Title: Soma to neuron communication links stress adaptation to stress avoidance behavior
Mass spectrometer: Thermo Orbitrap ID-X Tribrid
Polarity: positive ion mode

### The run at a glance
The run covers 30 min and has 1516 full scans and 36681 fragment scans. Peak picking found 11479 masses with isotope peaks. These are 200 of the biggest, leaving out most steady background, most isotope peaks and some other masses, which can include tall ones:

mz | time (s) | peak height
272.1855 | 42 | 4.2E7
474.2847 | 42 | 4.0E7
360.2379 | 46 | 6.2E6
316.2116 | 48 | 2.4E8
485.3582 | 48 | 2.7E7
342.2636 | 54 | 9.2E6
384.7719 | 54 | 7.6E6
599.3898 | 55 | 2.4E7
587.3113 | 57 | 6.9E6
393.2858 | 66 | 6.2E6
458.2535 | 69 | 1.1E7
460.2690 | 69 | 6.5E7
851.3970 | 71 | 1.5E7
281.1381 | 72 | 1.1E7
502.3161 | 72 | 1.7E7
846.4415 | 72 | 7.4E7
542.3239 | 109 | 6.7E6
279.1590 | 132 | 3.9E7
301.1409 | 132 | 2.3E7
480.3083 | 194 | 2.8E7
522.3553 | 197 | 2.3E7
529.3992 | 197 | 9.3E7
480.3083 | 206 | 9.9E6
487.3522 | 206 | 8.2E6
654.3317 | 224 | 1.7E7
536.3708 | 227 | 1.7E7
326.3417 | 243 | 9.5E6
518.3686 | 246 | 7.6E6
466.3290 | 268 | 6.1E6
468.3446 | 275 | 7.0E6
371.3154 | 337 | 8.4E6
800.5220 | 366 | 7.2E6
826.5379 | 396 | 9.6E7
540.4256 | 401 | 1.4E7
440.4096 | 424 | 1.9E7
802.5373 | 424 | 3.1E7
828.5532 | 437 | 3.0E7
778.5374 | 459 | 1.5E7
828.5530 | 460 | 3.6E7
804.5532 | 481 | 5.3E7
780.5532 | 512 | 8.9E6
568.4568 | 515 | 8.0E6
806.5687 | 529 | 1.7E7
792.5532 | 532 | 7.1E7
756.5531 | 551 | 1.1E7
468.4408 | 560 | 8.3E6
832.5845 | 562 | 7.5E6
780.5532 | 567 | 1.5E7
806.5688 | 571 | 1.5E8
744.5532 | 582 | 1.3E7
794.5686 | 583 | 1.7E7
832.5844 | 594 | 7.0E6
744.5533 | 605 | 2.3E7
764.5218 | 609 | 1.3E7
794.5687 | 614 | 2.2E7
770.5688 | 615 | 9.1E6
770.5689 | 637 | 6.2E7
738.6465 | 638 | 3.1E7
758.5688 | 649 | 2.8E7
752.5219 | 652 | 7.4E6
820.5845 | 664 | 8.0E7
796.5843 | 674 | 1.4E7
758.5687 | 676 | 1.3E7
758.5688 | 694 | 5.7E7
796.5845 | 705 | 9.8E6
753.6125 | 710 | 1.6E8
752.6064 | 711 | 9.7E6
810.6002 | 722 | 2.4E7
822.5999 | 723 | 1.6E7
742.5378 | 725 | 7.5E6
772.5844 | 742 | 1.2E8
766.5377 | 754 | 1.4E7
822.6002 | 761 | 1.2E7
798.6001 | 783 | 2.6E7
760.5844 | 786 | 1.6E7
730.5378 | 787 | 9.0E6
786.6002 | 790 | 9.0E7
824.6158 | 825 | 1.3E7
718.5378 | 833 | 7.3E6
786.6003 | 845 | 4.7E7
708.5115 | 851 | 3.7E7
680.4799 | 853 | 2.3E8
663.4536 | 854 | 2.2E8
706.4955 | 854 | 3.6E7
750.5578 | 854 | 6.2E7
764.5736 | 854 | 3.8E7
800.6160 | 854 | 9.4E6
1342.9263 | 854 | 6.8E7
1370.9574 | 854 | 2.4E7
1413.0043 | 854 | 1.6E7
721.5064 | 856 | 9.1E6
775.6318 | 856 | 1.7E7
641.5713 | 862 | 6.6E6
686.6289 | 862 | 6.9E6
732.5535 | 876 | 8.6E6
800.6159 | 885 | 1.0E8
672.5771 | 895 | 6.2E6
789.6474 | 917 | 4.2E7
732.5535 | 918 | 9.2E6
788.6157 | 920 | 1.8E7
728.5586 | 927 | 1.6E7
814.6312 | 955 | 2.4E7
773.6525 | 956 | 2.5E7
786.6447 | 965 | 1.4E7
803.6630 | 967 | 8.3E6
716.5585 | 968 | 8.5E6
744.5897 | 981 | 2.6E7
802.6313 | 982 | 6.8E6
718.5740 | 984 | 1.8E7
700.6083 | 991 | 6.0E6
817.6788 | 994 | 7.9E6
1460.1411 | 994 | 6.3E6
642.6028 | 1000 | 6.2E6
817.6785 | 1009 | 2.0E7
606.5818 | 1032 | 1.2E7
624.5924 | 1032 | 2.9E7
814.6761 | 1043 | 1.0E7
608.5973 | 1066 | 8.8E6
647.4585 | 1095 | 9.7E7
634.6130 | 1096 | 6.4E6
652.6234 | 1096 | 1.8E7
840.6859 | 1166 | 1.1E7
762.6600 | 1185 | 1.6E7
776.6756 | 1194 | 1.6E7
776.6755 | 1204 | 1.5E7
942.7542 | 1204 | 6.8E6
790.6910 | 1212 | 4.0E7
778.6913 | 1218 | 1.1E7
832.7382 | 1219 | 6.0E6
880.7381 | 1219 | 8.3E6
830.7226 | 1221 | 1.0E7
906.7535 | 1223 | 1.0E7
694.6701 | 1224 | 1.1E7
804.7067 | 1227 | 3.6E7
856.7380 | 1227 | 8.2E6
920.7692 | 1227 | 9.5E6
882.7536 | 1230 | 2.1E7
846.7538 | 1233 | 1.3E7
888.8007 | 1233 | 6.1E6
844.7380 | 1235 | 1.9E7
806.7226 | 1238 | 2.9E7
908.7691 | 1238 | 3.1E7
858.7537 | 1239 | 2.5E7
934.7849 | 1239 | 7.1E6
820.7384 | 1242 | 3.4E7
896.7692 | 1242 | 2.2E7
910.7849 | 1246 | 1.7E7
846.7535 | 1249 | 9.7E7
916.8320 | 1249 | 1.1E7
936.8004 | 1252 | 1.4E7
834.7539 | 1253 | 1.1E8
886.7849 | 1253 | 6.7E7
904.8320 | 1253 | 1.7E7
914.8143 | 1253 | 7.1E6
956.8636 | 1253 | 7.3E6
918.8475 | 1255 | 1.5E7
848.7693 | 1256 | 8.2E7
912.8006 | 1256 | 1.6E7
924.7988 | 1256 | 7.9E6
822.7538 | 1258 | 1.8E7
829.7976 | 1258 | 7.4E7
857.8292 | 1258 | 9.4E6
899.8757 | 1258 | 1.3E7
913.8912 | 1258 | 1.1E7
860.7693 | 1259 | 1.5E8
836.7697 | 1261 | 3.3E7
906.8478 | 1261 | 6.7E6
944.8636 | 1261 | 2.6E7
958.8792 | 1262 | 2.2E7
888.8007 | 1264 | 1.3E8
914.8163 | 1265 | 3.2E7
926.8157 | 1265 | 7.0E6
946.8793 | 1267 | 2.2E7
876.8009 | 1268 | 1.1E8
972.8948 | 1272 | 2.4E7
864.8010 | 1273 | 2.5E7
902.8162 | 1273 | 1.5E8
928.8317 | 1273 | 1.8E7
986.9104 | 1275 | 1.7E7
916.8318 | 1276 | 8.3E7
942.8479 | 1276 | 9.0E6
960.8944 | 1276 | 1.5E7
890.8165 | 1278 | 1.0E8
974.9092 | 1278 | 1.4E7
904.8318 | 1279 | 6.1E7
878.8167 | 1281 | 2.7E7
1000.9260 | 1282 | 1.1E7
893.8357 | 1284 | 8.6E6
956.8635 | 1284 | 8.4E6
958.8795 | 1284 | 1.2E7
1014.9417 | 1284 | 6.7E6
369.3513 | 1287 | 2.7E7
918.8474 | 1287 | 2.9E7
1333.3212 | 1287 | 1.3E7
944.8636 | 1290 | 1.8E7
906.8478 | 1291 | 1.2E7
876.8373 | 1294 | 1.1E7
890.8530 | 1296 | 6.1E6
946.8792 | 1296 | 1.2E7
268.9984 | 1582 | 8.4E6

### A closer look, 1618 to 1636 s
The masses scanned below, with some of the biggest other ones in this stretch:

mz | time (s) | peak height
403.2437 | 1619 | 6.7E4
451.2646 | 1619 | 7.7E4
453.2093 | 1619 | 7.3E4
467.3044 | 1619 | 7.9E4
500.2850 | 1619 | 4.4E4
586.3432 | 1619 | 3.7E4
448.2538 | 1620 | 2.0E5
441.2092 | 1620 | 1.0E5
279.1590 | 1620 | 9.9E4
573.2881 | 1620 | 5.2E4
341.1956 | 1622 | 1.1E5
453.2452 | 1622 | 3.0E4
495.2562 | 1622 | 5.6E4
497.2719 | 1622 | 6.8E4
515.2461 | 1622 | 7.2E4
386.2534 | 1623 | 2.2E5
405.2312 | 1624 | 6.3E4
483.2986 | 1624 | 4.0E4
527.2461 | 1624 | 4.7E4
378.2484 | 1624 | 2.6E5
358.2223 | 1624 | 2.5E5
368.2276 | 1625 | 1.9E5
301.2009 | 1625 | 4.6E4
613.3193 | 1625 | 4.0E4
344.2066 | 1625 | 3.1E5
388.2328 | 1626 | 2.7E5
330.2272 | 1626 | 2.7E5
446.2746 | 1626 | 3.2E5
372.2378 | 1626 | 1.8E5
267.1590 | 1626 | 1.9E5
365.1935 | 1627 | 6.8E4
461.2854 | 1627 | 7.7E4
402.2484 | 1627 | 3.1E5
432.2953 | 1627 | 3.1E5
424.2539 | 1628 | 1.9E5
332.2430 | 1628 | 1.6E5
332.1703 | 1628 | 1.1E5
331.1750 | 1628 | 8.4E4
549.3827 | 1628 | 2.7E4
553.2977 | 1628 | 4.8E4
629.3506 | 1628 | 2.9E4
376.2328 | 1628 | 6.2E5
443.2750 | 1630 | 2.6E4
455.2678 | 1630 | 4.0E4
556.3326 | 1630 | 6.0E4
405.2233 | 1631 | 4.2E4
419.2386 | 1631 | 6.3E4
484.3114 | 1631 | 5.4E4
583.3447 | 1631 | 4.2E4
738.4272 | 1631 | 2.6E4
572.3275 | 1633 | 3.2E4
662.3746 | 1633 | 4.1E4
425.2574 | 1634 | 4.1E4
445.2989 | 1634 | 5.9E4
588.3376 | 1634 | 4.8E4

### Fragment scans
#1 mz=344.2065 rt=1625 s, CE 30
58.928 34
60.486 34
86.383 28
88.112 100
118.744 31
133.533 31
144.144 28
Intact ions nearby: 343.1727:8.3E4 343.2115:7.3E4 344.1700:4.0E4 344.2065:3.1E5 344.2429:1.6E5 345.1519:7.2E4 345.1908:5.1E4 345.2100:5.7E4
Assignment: Best ion formula, uncertain: C17H30NO6+. Some main peaks are unassigned, so the spectrum may be mixed.

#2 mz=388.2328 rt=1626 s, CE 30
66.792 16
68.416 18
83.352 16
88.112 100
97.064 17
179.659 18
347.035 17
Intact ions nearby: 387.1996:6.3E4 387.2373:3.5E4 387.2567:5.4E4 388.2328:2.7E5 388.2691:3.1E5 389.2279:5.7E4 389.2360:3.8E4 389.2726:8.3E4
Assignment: Best ion formula, uncertain: C19H34NO7+. This scan alone may not settle the call. The spectrum may be mixed.
Peak assignments: m/z 97.064 C6H9O+; m/z 88.112 C5H14N+

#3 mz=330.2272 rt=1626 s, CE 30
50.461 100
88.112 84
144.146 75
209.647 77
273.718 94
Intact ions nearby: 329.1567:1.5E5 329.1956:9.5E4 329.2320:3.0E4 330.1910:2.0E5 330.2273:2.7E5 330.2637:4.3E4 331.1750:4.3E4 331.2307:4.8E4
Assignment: Best ion formula, uncertain: C17H32NO5+. Some main peaks are unassigned, so the spectrum may be mixed. The spectrum may be mixed.

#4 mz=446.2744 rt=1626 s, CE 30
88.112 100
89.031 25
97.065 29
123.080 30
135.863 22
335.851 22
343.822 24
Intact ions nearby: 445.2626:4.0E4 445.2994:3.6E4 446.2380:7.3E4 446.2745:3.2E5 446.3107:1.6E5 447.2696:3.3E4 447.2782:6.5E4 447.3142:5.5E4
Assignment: Best ion formula, uncertain: C22H40NO8+. Another ion of the same compound would help confirm this.
Peak assignments: m/z 123.080 C8H11O+; m/z 97.065 C6H9O+; m/z 88.112 C5H14N+

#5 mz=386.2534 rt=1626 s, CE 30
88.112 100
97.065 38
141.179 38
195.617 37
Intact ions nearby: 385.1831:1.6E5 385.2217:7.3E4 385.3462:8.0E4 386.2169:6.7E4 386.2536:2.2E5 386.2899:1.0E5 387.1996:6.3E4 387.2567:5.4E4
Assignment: Best ion formula, uncertain: C20H36NO6+. This scan alone may not settle the call. The spectrum may be mixed.
Peak assignments: m/z 97.065 C6H9O+; m/z 88.112 C5H14N+

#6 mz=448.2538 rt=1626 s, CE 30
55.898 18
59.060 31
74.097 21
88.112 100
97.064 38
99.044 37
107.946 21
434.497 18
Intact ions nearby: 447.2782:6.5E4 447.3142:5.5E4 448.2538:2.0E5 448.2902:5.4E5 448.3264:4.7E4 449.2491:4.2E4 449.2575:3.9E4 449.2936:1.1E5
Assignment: Fragments with one fitting formula: 99.044 C5H7O2+, 97.064 C6H9O+, 88.112 C5H14N+, 74.097 C4H12N+, 59.060 C2H7N2+. The spectrum may be mixed.

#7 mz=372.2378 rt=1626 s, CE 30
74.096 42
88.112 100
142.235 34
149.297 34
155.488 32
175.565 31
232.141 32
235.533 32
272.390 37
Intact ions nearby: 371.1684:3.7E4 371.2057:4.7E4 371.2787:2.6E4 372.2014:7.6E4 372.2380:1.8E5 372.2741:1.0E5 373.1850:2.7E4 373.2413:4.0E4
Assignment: Best ion formula, uncertain: C19H34NO6+. This scan alone may not settle the call. Some main peaks are unassigned, so the spectrum may be mixed. The spectrum may be mixed.

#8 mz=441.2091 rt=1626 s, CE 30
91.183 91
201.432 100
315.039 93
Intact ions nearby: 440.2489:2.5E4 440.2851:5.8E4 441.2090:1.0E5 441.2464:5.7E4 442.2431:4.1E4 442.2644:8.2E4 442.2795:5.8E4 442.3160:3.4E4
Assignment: Best ion formula, uncertain: C20H34NaO9+. Another ion of the same compound would help confirm this. Some main peaks are unassigned, so the spectrum may be mixed.

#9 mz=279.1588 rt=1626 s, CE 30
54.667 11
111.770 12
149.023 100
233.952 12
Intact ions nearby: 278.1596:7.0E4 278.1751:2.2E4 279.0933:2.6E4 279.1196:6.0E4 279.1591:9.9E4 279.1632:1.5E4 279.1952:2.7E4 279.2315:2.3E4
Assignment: Composition C16H23O4+; not identified further. Likely class: Benzene and substituted derivatives. This scan alone may not settle the call. The spectrum may be mixed.
Structure candidates for C16H22O4 [M+H]+, most likely first: Dibutyl phthalate, CCCCOC(=O)c1ccccc1C(=O)OCCCC 0.12; Diisobutyl phthalate, CC(C)COC(=O)c1ccccc1C(=O)OCC(C)C 0.05; Octyl hydrogen phthalate, CCCCCCCCOC(=O)c1ccccc1C(=O)O 0.04; none of these 0.79
Peak assignments: m/z 149.023 C8H5O3+

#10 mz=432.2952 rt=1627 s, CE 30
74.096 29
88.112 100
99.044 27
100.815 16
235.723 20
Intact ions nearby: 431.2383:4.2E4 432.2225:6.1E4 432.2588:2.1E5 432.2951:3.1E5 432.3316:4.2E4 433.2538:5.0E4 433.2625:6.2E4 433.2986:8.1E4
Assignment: Best ion formula, uncertain: C22H42NO7+. The spectrum may be mixed.
Peak assignments: m/z 99.044 C5H7O2+; m/z 88.112 C5H14N+; m/z 74.096 C4H12N+

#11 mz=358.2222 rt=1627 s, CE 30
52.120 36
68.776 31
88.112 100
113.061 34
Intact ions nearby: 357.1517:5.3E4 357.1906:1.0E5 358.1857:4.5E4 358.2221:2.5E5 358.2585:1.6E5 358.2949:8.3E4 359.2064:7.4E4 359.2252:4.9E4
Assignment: Best ion formula, uncertain: C18H32NO6+. The spectrum may be mixed.

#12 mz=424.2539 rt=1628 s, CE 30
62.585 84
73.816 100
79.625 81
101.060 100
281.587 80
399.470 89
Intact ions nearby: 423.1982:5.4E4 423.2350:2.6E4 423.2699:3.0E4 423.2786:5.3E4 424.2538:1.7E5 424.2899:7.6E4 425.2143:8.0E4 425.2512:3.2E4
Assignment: Best ion formula, uncertain: C19H38NO9+. Another ion of the same compound would help confirm this. Some main peaks are unassigned, so the spectrum may be mixed.

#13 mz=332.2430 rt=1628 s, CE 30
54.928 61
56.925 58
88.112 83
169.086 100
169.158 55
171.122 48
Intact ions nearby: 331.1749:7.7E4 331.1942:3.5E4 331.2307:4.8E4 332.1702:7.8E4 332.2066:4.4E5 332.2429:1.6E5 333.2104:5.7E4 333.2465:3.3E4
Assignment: Best ion formula, uncertain: C17H34NO5+. This scan alone may not settle the call. The spectrum may be mixed.
Peak assignments: m/z 169.158 C11H21O+; m/z 169.086 C9H13O3+; m/z 88.112 C5H14N+

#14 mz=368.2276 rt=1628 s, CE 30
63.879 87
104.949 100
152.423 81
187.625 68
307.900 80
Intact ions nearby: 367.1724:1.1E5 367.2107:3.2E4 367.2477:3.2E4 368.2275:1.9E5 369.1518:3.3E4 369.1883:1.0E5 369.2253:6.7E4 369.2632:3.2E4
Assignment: Best ion formula, uncertain: C16H34NO8+. Another ion of the same compound would help confirm this. Some main peaks are unassigned, so the spectrum may be mixed.

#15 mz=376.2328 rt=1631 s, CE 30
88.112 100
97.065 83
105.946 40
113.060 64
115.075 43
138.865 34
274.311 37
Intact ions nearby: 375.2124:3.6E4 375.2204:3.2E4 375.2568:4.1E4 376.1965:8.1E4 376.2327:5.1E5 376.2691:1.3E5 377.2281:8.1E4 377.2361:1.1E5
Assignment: Best ion formula, uncertain: C18H34NO7+.
Peak assignments: m/z 115.075 C6H11O2+; m/z 113.060 C6H9O2+; m/z 97.065 C6H9O+

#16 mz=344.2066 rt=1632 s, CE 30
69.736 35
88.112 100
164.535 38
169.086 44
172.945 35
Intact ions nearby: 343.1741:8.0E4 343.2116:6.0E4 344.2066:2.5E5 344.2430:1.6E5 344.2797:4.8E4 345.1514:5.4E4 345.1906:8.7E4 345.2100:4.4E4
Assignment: Best ion formula, uncertain: C17H30NO6+. The spectrum may be mixed.
Peak assignments: m/z 169.086 C9H13O3+; m/z 88.112 C5H14N+

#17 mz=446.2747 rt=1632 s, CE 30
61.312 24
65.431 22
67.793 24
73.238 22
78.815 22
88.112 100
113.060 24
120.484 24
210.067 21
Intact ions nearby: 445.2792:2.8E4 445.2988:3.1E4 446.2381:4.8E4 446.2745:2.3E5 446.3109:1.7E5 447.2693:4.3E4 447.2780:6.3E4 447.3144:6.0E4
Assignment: Best ion formula, uncertain: C22H40NO8+. Another ion of the same compound would help confirm this. The spectrum may be mixed.
Peak assignments: m/z 210.067 C14H10O2+•; m/z 113.060 C6H9O2+; m/z 88.112 C5H14N+

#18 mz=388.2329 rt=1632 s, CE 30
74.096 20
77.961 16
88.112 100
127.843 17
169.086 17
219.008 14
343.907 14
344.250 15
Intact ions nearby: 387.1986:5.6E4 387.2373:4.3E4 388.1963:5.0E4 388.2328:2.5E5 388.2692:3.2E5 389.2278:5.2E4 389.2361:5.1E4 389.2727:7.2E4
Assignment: Best ion formula, uncertain: C19H34NO7+. This scan alone may not settle the call. The spectrum may be mixed.
Peak assignments: m/z 169.086 C9H13O3+; m/z 88.112 C5H14N+; m/z 74.096 C4H12N+

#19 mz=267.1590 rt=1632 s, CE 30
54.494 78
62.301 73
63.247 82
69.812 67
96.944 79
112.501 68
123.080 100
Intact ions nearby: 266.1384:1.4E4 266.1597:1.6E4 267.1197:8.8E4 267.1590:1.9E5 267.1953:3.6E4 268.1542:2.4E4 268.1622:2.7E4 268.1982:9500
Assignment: Composition C15H23O4+; not identified further. This scan alone may not settle the call. Some main peaks are unassigned, so the spectrum may be mixed.

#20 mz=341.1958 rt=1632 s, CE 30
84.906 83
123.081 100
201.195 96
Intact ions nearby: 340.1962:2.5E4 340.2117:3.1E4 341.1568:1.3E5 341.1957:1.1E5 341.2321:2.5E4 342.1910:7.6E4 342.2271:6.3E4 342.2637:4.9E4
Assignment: Best ion formula, uncertain: C18H29O6+. Another ion of the same compound would help confirm this. The spectrum may be mixed.

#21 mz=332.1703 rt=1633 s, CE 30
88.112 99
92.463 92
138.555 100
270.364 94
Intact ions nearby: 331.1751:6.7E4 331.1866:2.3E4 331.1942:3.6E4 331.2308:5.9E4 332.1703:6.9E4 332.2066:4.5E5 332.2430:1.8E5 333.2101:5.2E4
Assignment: Best ion formula, uncertain: C15H26NO7+. This scan alone may not settle the call. Some main peaks are unassigned, so the spectrum may be mixed. The spectrum may be mixed.

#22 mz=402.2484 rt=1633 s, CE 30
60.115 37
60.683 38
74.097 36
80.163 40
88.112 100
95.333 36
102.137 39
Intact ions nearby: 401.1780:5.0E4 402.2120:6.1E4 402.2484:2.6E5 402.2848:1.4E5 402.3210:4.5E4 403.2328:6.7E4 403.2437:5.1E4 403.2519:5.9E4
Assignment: Best ion formula, uncertain: C20H36NO7+. Another ion of the same compound would help confirm this. Some main peaks are unassigned, so the spectrum may be mixed. The spectrum may be mixed.

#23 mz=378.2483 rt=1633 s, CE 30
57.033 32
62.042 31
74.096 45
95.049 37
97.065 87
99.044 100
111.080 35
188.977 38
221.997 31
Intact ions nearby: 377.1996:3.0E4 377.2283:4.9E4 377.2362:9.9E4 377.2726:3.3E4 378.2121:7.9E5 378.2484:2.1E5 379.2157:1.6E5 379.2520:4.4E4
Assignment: Composition C18H36NO7+; not identified further. This scan alone may not settle the call. The spectrum may be mixed.
Peak assignments: m/z 111.080 C7H11O+; m/z 99.044 C5H7O2+; m/z 97.065 C6H9O+; m/z 95.049 C6H7O+; m/z 57.033 C3H5O+

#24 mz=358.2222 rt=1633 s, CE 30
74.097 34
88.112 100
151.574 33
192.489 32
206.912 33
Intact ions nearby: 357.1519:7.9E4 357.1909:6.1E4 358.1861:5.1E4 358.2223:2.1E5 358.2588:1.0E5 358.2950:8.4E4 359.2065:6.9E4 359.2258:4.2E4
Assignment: Best ion formula, uncertain: C18H32NO6+. The spectrum may be mixed.
Peak assignments: m/z 88.112 C5H14N+; m/z 74.097 C4H12N+

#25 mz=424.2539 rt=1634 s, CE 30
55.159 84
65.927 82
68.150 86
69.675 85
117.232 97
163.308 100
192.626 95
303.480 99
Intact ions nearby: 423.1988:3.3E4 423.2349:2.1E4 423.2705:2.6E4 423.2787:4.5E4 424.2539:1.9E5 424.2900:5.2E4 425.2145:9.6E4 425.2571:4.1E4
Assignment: Best ion formula, uncertain: C19H38NO9+. Another ion of the same compound would help confirm this. Some main peaks are unassigned, so the spectrum may be mixed.

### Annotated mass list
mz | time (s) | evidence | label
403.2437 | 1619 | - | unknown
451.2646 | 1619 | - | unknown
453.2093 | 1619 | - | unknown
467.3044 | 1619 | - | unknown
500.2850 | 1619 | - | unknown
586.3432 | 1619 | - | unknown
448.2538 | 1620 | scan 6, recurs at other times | unknown (perhaps background, or a peak's tail)
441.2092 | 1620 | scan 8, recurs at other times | tentatively C20H34NaO9+ (the spectrum may be mixed) (perhaps background, or a peak's tail)
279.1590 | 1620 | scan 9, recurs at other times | probably C16H23O4+ (the spectrum may be mixed) (perhaps background, or a peak's tail)
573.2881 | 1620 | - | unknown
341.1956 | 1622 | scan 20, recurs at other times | tentatively C18H29O6+ (the spectrum may be mixed) (perhaps background, or a peak's tail)
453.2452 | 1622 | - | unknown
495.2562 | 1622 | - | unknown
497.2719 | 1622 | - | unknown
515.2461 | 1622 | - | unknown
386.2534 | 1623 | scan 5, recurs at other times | tentatively C20H36NO6+ (the spectrum may be mixed) (perhaps background, or a peak's tail)
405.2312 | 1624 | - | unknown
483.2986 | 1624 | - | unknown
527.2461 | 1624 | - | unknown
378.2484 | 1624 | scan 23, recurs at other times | probably C18H36NO7+ (the spectrum may be mixed) (perhaps background, or a peak's tail)
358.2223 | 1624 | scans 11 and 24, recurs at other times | tentatively C18H32NO6+ (the spectrum may be mixed) (perhaps background, or a peak's tail)
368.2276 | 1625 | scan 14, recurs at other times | tentatively C16H34NO8+ (the spectrum may be mixed) (perhaps background, or a peak's tail)
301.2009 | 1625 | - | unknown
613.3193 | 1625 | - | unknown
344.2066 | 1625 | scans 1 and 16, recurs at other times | tentatively C17H30NO6+ (the spectrum may be mixed) (perhaps background, or a peak's tail)
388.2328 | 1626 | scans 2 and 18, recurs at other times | tentatively C19H34NO7+ (the spectrum may be mixed) (perhaps background, or a peak's tail)
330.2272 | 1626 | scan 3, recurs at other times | tentatively C17H32NO5+ (the spectrum may be mixed) (perhaps background, or a peak's tail)
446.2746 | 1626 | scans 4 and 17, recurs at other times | tentatively C22H40NO8+ (perhaps background, or a peak's tail)
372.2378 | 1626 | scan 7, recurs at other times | tentatively C19H34NO6+ (the spectrum may be mixed) (perhaps background, or a peak's tail)
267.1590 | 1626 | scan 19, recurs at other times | probably C15H23O4+ (the spectrum may be mixed) (perhaps background, or a peak's tail)
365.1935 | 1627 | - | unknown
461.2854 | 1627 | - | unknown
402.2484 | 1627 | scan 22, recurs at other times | tentatively C20H36NO7+ (the spectrum may be mixed) (perhaps background, or a peak's tail)
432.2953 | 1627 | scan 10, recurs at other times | tentatively C22H42NO7+ (the spectrum may be mixed) (perhaps background, or a peak's tail)
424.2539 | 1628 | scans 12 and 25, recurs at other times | tentatively C19H38NO9+ (the spectrum may be mixed) (perhaps background, or a peak's tail)
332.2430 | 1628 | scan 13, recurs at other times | tentatively C17H34NO5+ (the spectrum may be mixed) (perhaps background, or a peak's tail)
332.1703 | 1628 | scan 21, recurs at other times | tentatively C15H26NO7+ (the spectrum may be mixed) (perhaps background, or a peak's tail)
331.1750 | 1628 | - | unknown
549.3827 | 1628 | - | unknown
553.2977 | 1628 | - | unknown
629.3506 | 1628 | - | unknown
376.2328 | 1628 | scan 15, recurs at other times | tentatively C18H34NO7+ (perhaps background, or a peak's tail)
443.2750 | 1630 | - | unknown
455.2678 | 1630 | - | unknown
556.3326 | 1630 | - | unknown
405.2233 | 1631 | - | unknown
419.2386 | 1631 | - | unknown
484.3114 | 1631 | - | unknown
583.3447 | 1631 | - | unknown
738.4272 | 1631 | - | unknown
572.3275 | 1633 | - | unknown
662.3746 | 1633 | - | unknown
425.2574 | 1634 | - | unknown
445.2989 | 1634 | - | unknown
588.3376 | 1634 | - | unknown